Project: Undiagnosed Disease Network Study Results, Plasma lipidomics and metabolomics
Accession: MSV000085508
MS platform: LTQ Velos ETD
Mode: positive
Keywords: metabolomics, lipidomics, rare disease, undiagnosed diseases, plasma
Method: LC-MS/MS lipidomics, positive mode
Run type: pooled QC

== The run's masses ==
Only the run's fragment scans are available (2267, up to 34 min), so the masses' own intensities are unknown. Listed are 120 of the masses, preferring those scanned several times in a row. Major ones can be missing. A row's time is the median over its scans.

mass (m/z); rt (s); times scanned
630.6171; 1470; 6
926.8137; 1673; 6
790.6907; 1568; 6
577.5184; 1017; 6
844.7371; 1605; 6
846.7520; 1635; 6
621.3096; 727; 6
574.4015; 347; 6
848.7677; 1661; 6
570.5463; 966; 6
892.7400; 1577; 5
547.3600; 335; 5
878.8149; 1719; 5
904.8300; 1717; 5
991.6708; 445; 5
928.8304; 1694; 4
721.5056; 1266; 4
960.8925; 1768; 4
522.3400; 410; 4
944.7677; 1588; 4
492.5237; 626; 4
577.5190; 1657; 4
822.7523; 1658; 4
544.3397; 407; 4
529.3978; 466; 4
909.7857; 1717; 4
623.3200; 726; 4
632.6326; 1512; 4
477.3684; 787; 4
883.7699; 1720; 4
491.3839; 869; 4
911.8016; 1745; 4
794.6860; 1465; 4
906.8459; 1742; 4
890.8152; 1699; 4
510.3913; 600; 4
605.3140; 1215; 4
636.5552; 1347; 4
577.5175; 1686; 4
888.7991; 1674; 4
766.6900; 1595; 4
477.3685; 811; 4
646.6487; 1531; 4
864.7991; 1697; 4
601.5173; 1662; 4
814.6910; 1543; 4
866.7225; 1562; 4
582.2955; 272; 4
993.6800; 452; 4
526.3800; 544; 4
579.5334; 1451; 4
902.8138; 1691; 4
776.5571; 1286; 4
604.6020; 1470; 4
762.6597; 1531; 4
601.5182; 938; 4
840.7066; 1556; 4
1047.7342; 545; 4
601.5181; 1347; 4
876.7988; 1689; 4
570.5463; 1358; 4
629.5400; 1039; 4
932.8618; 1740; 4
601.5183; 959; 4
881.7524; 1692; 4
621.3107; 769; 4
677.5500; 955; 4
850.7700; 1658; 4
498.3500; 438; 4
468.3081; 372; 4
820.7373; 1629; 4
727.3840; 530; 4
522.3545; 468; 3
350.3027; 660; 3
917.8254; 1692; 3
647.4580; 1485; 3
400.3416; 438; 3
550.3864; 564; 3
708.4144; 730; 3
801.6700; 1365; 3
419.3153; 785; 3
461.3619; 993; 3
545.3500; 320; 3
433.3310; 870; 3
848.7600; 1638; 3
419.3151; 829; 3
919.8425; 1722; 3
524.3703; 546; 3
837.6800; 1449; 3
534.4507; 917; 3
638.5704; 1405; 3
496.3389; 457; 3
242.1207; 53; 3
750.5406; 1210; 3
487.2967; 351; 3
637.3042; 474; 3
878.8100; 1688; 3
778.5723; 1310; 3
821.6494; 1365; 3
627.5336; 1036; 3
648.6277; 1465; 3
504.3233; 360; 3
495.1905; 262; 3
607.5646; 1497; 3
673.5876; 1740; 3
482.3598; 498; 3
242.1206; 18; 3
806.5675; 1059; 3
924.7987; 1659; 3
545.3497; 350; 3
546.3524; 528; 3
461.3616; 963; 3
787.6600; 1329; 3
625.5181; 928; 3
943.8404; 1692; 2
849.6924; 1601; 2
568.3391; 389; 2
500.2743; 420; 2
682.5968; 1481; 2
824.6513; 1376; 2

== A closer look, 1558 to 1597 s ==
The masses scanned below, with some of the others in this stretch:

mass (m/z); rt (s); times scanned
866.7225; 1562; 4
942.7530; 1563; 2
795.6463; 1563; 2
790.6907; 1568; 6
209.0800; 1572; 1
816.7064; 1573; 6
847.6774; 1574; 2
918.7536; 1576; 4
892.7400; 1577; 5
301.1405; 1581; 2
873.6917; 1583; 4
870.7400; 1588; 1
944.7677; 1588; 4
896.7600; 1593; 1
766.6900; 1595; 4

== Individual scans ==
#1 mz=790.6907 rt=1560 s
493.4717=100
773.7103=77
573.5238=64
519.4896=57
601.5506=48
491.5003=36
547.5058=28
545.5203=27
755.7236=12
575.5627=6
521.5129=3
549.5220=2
The ion is C49H92NO6+. A better scan would help confirm this.

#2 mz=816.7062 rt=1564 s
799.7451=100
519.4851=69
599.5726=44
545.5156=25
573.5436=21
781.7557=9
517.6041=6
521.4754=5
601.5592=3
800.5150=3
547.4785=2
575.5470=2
Tentative composition C51H94NO6+.

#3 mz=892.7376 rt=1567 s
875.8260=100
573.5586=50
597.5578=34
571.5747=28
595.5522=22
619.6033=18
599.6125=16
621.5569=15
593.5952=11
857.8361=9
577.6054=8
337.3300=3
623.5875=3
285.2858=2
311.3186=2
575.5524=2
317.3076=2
The ion is C57H98NO6+. A better scan would help confirm this.

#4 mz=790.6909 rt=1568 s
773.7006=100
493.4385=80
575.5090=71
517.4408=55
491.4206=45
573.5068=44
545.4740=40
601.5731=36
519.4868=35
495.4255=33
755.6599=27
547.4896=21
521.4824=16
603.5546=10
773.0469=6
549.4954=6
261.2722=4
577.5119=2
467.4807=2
Tentative composition C49H92NO6+.

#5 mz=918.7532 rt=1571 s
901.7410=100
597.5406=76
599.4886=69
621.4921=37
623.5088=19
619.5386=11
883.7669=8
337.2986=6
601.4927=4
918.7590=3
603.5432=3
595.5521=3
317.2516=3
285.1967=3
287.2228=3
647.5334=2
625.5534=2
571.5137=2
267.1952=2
The ion is C59H100NO6+.

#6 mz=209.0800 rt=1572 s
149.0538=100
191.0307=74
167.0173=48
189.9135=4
Tentative composition C11H13O4+. A better scan would help confirm this. Some main peaks are unassigned, so the spectrum may be mixed.

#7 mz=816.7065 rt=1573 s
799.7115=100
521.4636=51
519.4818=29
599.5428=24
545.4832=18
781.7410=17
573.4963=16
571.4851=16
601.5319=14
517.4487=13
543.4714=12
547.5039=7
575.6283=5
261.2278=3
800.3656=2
The ion is C51H94NO6+.

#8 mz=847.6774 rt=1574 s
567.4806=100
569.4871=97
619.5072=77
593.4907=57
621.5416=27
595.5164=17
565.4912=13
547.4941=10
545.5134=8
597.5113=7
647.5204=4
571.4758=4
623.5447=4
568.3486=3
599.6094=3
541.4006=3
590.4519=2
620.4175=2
The ion is C53H92NaO6+. A better scan would help confirm this.

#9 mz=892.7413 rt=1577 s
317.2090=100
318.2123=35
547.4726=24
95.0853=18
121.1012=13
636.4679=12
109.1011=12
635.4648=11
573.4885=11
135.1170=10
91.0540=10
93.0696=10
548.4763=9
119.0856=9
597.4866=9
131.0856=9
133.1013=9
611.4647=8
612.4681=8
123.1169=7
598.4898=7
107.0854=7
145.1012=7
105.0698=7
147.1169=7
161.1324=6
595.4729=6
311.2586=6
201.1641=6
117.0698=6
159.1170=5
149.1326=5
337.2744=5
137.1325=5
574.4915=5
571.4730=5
The ion is C57H98NO6+.

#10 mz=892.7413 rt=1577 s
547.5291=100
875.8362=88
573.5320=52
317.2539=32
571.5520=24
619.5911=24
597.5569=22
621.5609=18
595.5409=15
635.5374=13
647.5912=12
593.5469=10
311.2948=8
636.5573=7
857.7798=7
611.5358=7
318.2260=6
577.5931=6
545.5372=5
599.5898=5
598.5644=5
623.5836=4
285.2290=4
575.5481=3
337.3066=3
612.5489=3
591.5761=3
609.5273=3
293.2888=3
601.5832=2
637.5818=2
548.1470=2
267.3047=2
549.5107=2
Tentative composition C57H98NO6+. A better scan would help confirm this.

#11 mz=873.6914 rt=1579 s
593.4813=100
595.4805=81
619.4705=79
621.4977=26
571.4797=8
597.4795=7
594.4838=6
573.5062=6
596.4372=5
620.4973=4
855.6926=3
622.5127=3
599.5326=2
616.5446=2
Tentative composition C55H94NaO6+. A better scan would help confirm this.

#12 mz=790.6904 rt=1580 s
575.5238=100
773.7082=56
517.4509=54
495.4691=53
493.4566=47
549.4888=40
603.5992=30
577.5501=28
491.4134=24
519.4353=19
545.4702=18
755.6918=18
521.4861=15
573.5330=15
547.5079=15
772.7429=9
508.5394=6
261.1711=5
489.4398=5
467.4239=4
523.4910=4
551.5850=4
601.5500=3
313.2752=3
Tentative composition C49H92NO6+.

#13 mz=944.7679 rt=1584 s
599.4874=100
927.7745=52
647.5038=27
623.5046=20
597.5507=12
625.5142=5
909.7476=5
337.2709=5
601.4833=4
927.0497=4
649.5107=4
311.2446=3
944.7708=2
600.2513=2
triacylglycerol; TG 58:10; C61H98O6; [M+NH4]+.
Peaks:
- 601.4833: C38H65O5+
- 623.5046: C41H67O4+
- 647.5038: C43H67O4+
- 944.7708: C61H102NO6+ precursor

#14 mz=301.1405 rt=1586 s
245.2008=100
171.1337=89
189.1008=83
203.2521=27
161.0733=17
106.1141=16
Tentative composition C16H22NaO4+. A better scan would help confirm this.

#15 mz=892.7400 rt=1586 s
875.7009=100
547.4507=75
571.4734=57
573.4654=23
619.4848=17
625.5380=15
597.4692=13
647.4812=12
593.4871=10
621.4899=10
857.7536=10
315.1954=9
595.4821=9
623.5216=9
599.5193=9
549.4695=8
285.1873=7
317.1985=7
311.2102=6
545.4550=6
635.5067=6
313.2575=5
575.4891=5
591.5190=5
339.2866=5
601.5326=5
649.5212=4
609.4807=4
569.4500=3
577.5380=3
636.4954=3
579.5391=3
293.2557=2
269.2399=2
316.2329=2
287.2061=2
Tentative composition C57H98NO6+. A better scan would help confirm this.
Peaks:
- 315.1954: C20H27O3+
- 545.4550: C35H61O4+
- 547.4507: C38H59O2+
- 571.4734: C37H63O4+
- 573.4654: C40H61O2+
- 599.5193: C43H67O+
- 601.5326: C43H69O+
- 625.5380: C38H73O6+

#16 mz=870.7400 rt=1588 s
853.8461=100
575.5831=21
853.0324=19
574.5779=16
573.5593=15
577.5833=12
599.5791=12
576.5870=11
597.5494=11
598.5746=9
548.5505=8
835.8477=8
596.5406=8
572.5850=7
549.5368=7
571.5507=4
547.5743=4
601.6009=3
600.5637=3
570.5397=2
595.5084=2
Tentative composition C55H98NO6+. What was isolated is the M+2 isotope of that ion.

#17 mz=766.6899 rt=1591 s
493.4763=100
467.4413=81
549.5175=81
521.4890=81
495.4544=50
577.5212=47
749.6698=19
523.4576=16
Tentative composition C47H92NO6+.

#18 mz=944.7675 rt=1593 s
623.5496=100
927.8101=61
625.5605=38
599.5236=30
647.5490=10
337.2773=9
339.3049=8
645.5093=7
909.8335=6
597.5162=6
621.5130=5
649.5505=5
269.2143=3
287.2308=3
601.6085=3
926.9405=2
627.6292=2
Tentative composition C61H102NO6+.
Peaks:
- 339.3049: C25H39+
- 599.5236: C36H71O6+
- 645.5093: C40H69O6+
- 647.5490: C40H73NO5+•

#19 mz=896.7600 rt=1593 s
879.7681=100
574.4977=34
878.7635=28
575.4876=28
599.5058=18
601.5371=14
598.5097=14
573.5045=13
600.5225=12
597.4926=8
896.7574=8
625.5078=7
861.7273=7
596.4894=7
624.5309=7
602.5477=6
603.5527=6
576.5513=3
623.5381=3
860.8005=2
Tentative composition C57H100NO6+. What was isolated is the M+2 isotope of that ion.

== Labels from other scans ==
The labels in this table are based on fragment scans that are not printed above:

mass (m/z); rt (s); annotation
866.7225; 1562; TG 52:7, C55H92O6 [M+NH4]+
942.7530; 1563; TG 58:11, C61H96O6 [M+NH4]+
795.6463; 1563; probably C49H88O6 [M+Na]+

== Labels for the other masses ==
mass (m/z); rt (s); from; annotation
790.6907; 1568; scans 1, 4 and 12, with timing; probably [M+NH4]+ of the molecule that gives 795.6463 (C49H88O6)
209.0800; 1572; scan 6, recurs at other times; tentatively C11H13O4+ (the spectrum may be mixed) (perhaps background, or a peak's tail)
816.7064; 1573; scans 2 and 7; tentatively C51H94NO6+
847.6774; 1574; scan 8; probably C53H92NaO6+
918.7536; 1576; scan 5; probably C59H100NO6+
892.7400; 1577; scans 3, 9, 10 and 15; probably C57H98NO6+
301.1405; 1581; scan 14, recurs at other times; tentatively C16H22NaO4+ (perhaps background, or a peak's tail)
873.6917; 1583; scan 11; tentatively C55H94NaO6+
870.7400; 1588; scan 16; perhaps an isotope peak of C55H98NO6+
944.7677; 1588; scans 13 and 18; TG 58:10, C61H98O6 [M+NH4]+
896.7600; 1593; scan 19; perhaps an isotope peak of C57H100NO6+
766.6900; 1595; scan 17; tentatively C47H92NO6+

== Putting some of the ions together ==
- At 1563 s, 2 masses probably come from one molecule, C49H88O6: 795.6463 [M+Na]+ and 790.6907 [M+NH4]+.